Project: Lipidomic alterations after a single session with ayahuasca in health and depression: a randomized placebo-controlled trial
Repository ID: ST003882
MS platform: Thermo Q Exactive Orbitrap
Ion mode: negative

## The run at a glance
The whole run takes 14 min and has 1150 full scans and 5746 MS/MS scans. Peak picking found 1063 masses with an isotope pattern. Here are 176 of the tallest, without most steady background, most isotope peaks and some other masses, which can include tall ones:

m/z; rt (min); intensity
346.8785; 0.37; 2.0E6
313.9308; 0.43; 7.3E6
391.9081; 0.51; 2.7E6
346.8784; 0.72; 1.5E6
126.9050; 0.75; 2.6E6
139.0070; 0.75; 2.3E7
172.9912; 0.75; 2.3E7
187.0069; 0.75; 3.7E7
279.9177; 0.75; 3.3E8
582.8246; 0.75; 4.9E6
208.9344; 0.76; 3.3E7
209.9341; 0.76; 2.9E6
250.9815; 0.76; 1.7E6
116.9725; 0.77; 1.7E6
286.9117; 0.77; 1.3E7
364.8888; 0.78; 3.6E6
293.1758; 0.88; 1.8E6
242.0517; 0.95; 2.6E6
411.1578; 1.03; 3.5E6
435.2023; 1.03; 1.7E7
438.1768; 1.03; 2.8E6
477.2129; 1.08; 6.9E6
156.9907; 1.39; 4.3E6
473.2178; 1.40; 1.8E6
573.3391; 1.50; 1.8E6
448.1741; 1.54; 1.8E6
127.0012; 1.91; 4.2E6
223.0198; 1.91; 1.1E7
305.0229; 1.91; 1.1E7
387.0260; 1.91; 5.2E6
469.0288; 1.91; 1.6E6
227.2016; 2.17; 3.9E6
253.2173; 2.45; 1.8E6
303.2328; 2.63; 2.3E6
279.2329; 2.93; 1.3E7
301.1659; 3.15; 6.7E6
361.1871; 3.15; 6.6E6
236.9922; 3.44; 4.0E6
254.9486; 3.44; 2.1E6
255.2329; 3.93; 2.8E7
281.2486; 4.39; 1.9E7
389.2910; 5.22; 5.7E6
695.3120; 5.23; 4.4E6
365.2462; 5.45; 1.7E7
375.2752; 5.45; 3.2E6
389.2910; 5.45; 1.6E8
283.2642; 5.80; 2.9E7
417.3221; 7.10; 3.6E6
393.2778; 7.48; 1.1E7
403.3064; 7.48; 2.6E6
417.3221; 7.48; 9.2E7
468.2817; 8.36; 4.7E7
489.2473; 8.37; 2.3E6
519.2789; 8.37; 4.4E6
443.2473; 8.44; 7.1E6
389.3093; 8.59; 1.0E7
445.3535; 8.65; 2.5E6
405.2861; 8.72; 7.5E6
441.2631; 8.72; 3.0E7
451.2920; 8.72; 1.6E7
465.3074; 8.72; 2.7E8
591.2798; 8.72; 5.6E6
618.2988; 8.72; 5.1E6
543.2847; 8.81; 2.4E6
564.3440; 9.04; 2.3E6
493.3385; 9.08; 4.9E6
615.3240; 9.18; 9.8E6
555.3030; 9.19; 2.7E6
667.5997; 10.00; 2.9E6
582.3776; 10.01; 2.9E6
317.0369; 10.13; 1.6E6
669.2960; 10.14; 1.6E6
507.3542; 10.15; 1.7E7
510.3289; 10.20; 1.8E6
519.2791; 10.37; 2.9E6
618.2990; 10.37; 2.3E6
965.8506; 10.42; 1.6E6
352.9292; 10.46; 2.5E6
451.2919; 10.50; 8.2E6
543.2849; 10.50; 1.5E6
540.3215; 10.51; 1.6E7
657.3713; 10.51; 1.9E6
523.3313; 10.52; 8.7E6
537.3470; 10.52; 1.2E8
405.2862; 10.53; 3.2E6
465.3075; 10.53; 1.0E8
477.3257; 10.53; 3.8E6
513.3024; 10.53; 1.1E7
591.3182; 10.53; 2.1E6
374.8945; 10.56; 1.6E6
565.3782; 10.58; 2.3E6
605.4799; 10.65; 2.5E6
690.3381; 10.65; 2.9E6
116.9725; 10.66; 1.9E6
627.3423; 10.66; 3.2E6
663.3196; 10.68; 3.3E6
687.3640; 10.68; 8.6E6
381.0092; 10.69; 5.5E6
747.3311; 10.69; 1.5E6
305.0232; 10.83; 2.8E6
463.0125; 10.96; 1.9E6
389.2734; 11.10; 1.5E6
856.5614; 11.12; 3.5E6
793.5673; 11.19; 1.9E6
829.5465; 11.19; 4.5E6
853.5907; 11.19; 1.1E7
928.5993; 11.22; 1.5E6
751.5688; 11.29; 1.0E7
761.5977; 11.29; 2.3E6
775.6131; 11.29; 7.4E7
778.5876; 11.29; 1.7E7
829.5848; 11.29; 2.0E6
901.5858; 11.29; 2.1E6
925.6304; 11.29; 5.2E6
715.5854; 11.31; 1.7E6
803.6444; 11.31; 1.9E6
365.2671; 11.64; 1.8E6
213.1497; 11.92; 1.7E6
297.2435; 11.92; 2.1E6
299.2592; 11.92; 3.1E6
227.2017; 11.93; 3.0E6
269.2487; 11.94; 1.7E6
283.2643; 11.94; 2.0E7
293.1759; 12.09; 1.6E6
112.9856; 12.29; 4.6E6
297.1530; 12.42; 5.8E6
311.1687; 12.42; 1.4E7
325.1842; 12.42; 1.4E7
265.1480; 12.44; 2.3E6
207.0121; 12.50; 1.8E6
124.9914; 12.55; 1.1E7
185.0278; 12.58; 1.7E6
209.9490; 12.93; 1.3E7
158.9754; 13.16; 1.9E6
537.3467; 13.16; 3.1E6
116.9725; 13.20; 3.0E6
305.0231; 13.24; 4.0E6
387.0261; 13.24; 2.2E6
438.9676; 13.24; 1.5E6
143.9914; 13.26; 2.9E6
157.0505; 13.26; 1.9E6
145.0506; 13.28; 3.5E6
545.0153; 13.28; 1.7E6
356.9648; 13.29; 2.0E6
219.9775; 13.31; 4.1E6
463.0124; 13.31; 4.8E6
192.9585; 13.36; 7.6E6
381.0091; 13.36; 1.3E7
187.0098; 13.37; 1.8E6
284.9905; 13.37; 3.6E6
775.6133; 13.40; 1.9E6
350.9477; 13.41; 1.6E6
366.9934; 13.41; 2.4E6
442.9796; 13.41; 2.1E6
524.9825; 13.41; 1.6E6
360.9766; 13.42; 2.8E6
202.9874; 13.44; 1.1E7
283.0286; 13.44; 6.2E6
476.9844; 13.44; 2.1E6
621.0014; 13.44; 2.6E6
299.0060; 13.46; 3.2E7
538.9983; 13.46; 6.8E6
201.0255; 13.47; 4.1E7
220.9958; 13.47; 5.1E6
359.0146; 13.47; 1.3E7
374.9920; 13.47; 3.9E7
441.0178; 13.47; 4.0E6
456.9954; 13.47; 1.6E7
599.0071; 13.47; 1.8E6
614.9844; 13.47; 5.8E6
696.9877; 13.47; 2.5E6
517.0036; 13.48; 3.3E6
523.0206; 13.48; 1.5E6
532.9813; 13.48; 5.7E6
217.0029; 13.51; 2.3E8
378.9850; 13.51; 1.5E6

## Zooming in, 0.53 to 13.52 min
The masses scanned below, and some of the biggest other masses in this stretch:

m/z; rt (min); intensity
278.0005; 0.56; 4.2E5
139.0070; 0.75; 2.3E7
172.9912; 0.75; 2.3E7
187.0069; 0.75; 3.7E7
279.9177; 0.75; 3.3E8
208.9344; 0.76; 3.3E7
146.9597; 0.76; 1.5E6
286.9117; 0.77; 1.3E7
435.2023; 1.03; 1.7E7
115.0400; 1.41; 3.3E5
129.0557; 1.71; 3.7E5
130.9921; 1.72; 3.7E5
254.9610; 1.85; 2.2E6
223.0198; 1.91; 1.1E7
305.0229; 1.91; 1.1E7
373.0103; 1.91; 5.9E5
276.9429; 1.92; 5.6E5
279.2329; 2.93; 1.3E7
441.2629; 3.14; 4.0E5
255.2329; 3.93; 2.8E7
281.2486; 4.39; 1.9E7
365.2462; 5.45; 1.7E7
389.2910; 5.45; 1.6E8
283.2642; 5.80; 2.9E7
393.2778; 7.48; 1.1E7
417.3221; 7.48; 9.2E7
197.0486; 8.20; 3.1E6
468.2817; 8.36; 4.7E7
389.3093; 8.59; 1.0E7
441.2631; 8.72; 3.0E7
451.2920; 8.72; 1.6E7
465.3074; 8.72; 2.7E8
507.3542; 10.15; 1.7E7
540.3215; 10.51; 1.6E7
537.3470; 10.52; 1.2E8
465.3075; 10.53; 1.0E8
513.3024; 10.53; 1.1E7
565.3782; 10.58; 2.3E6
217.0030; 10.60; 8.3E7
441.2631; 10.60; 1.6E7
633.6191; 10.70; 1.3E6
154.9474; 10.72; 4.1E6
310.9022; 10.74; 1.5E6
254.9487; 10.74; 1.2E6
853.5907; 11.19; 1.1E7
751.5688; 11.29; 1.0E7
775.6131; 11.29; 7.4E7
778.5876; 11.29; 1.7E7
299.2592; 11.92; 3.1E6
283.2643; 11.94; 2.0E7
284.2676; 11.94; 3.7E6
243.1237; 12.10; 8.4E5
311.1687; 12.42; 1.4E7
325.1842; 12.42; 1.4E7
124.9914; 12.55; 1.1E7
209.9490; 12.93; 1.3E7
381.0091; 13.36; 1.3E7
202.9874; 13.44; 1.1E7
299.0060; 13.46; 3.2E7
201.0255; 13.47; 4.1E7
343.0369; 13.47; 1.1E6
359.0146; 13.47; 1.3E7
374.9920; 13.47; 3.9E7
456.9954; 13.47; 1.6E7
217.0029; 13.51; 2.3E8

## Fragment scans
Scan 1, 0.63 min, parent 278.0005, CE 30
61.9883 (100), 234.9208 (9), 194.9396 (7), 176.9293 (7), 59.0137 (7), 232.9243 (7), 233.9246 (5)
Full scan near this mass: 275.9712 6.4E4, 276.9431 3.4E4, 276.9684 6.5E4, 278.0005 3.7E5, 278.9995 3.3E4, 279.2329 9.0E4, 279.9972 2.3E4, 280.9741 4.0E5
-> Formula candidates: C8H9ClN3O4S-, score 0.11; C7H9N3O5PS-, score 0.09. Low-mass fragments fit 59.0137 C2H3O2-.

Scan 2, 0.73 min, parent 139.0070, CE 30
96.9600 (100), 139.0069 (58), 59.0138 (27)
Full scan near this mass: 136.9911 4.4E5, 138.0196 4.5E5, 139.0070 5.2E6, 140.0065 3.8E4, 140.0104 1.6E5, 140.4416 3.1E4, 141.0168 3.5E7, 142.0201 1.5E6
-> Peaks explained: 96.9600 HO4S-, 59.0138 C2H3O2-. Ion C3H7O4S-, likely [M-H]- of C3H8O4S; structure open. (p = 0.87)

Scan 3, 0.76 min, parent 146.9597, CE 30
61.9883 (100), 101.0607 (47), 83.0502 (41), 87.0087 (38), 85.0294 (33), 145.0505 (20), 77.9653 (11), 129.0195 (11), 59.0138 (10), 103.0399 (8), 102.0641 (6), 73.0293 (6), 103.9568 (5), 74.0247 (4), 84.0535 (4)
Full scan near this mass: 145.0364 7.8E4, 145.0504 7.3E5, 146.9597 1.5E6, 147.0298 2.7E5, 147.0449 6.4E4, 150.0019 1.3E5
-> No confident match or formula.

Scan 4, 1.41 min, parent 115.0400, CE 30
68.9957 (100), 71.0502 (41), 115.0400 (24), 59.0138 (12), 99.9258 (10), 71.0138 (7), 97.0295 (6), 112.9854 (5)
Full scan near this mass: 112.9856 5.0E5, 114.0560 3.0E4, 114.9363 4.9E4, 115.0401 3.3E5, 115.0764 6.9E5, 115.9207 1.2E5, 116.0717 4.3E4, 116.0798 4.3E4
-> Fragment formulas: 97.0295 C5H5O2-, 71.0502 C4H7O-, 71.0138 C3H3O2-, 59.0138 C2H3O2-. Ion C5H7O3-, likely [M-H]- of C5H8O3; structure open. The spectrum may be mixed.

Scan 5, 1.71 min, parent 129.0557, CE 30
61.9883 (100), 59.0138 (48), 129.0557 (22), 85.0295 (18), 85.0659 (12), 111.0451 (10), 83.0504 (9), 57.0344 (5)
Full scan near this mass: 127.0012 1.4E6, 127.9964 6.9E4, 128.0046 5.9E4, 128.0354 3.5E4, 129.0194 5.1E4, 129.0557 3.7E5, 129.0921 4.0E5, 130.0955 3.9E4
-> Assigned ions: 111.0451 C6H7O2-, 85.0659 C5H9O-, 85.0295 C4H5O2-, 59.0138 C2H3O2-. Ion formula C6H9O3-; adduct and structure open. The spectrum may be mixed.

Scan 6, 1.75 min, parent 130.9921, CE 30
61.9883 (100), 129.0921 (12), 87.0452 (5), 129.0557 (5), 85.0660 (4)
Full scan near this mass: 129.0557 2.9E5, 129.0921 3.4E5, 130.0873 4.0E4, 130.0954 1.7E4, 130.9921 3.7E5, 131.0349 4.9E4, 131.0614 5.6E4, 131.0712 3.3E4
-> Reads as inorganic or metal-containing ion. (p = 0.80)

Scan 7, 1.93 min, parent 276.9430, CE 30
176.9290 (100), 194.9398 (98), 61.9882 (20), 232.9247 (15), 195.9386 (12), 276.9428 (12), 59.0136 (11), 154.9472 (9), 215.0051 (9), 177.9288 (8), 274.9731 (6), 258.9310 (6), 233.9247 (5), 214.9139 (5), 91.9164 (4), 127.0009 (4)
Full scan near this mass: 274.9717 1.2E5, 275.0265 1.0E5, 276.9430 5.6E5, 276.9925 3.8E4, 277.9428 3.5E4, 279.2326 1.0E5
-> Reads as inorganic or metal-containing ion. (p = 0.80)

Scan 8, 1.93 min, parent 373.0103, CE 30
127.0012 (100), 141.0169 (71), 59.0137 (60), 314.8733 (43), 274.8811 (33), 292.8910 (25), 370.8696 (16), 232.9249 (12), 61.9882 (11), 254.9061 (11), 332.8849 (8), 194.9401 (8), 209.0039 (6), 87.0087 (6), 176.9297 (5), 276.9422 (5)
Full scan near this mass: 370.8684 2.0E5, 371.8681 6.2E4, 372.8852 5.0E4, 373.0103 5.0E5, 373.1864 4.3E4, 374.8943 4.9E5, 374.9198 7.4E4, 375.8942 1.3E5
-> Low-mass fragments fit 87.0087 C3H3O3-, 59.0137 C2H3O2-.

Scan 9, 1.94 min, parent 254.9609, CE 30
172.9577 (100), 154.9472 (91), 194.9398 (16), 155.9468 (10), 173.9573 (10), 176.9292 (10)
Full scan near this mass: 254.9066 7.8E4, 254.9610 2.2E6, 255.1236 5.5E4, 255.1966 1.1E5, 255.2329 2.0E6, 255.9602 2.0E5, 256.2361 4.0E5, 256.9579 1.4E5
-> Reads as inorganic or metal-containing ion. (p = 0.80) The spectrum may be mixed.

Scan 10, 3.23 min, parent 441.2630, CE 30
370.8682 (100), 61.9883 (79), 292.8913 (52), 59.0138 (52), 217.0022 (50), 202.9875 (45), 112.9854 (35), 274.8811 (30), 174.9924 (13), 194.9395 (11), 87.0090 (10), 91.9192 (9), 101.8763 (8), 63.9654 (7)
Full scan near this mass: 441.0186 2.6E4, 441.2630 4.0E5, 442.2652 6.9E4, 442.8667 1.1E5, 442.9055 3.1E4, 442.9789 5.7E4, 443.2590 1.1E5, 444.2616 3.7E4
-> Low-mass fragments fit 87.0090 C3H3O3-, 59.0138 C2H3O2-.

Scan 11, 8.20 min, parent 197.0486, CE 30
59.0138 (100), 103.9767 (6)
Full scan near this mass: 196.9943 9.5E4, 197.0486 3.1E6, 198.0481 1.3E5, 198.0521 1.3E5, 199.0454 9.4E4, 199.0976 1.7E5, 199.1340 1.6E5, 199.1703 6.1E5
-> Formula candidates: C6H13O5S-, score 0.53. If right, neutral C6H14O5S, [M-H]-. Low-mass fragments fit 59.0138 C2H3O2-.

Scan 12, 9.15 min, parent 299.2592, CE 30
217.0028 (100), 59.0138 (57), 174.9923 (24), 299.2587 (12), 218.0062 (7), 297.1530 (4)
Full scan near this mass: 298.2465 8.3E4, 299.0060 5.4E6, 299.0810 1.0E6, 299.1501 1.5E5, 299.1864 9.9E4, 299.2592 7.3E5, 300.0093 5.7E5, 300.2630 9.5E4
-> Best ion formula, uncertain: C18H35O3-. Some main peaks are unassigned, so the spectrum may be mixed. The spectrum may be mixed.

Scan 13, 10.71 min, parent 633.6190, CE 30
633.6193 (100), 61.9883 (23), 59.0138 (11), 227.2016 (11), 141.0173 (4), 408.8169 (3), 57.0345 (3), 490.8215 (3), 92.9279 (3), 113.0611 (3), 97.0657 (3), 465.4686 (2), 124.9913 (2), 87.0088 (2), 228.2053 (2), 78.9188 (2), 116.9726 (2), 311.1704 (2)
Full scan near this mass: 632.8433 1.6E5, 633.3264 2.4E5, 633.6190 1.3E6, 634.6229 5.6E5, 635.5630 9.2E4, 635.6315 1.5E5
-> Low-mass fragments fit 113.0611 C6H9O2-, 97.0657 C6H9O-, 87.0088 C3H3O3-, 59.0138 C2H3O2-, 57.0345 C3H5O-.

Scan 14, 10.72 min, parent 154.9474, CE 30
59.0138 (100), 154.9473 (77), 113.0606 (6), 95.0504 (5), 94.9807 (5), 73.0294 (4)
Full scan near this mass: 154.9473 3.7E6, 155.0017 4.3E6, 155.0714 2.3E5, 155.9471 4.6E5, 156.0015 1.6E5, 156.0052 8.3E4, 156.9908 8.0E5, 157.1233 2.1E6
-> No confident match or formula. The spectrum may be mixed.

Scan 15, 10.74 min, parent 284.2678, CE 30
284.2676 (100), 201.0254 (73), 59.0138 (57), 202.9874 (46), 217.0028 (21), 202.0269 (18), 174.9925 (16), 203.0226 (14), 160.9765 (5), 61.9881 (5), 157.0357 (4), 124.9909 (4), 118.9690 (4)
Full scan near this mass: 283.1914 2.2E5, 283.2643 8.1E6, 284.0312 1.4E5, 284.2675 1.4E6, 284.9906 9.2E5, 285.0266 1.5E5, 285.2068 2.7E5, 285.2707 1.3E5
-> Ion formula C18H35O2-; adduct and structure open. What was isolated is the M+1 isotope of that ion.

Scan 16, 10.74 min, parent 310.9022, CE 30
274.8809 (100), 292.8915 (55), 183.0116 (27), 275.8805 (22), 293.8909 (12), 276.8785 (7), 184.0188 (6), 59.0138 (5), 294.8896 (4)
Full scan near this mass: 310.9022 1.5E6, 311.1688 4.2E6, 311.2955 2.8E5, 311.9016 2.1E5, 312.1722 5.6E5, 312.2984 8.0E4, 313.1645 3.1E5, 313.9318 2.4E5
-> Reads as inorganic or metal-containing ion. (p = 0.80) The spectrum may be mixed.

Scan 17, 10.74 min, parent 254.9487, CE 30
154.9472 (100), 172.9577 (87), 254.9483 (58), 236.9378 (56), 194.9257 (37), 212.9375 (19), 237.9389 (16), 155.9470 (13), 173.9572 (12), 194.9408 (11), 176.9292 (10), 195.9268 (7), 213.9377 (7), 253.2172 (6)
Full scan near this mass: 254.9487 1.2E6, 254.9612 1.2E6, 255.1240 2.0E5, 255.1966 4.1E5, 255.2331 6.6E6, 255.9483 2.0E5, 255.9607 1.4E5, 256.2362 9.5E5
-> Reads as inorganic or metal-containing ion. (p = 0.80) The spectrum may be mixed.

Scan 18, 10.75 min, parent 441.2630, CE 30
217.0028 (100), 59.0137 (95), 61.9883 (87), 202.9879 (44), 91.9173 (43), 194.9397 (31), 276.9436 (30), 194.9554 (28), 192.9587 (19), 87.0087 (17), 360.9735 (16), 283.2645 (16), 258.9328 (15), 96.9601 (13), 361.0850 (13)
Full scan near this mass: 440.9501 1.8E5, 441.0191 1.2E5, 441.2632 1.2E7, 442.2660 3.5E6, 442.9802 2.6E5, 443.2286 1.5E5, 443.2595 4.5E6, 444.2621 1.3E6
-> Low-mass fragments fit 87.0087 C3H3O3-, 59.0137 C2H3O2-.

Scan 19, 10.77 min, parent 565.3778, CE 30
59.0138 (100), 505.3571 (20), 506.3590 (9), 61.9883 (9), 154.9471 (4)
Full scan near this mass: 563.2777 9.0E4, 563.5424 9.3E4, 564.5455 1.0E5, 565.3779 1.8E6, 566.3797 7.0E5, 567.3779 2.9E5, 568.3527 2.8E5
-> Losses from the precursor: C2H4O2 to 505.3571. Low-mass fragments fit 59.0138 C2H3O2-.

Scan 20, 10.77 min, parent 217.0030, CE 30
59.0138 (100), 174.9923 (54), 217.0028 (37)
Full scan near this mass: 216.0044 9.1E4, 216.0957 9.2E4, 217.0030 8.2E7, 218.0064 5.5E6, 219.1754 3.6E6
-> Losses from the precursor: C2H2O to 174.9923. Low-mass fragments fit 59.0138 C2H3O2-.

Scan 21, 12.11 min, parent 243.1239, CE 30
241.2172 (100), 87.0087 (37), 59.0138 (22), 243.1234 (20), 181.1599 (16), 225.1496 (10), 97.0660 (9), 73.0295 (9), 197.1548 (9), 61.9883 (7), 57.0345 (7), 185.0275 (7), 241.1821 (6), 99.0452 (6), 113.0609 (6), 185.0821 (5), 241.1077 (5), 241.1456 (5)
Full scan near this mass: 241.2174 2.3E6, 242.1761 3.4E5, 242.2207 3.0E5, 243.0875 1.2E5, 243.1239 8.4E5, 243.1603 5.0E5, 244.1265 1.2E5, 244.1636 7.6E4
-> Peaks explained: 97.0660 C6H9O-, 87.0087 C3H3O3-, 73.0295 C3H5O2-, 59.0138 C2H3O2-. Best ion formula, uncertain: C12H19O5-.

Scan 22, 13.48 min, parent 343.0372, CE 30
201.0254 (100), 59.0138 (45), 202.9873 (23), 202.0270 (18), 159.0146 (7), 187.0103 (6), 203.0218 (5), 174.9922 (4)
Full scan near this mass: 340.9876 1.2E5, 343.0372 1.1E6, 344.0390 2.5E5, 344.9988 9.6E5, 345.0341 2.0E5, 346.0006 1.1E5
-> Formula candidates: C14H10F3N2O3S-, score 0.08. Low-mass fragments fit 59.0138 C2H3O2-.

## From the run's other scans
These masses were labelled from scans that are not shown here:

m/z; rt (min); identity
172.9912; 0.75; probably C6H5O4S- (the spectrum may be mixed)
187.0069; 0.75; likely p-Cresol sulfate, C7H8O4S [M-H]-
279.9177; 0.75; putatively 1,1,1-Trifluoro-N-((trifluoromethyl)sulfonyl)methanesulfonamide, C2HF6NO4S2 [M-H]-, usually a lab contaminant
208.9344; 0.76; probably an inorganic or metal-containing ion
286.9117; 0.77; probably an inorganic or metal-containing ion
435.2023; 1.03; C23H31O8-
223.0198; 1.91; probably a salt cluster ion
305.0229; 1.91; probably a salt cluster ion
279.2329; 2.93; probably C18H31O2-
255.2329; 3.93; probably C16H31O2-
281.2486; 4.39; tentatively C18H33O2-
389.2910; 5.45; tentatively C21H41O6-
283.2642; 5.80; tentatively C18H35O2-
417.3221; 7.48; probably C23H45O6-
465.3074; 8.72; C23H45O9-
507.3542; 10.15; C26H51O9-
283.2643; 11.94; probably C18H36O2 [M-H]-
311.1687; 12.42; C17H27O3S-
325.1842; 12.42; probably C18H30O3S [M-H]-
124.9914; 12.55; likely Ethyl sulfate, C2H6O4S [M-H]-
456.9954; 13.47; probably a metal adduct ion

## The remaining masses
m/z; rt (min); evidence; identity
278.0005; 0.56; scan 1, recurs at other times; unknown (perhaps background, or a peak's tail)
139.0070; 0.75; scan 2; probably C3H8O4S [M-H]-
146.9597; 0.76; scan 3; unknown
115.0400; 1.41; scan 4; probably C5H8O3 [M-H]- (the spectrum may be mixed)
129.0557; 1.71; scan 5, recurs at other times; probably C6H9O3- (the spectrum may be mixed) (perhaps background, or a peak's tail)
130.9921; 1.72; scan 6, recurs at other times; probably an inorganic or metal-containing ion (perhaps background, or a peak's tail)
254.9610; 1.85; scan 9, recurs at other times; probably an inorganic or metal-containing ion (perhaps background, or a peak's tail)
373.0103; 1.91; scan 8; unknown
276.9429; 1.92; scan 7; probably an inorganic or metal-containing ion
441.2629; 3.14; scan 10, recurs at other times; unknown (perhaps background, or a peak's tail)
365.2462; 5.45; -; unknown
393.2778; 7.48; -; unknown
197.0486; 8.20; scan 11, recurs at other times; unknown (perhaps background, or a peak's tail)
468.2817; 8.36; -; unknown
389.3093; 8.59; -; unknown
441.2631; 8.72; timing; probably [M+Cl]- of the molecule that gives 465.3074 (C21H42O7)
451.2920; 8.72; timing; probably [M+HCOO]- of the molecule that gives 465.3074 (C21H42O7)
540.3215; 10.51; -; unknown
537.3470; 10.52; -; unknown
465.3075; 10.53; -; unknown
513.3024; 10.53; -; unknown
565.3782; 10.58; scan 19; unknown
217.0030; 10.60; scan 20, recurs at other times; unknown (perhaps background, or a peak's tail)
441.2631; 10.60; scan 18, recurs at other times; unknown (perhaps background, or a peak's tail)
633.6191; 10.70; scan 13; unknown
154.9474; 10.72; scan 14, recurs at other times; unknown (perhaps background, or a peak's tail)
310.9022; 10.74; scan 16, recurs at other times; probably an inorganic or metal-containing ion (perhaps background, or a peak's tail)
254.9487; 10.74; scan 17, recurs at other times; probably an inorganic or metal-containing ion (perhaps background, or a peak's tail)
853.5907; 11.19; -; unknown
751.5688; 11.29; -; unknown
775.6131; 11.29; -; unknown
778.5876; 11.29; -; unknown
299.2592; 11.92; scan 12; tentatively C18H35O3- (the spectrum may be mixed)
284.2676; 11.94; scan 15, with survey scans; probably an isotope peak of 283.2643
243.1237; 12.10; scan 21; tentatively C12H19O5-
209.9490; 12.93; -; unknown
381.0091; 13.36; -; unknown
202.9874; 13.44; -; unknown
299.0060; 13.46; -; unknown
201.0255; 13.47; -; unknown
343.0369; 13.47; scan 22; unknown
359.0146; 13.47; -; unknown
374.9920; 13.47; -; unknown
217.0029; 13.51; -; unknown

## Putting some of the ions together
- At 8.72 min, 3 masses probably come from one molecule, C21H42O7: 465.3074 [M+CH3COO]-, 451.2920 [M+HCOO]- and 441.2631 [M+Cl]-.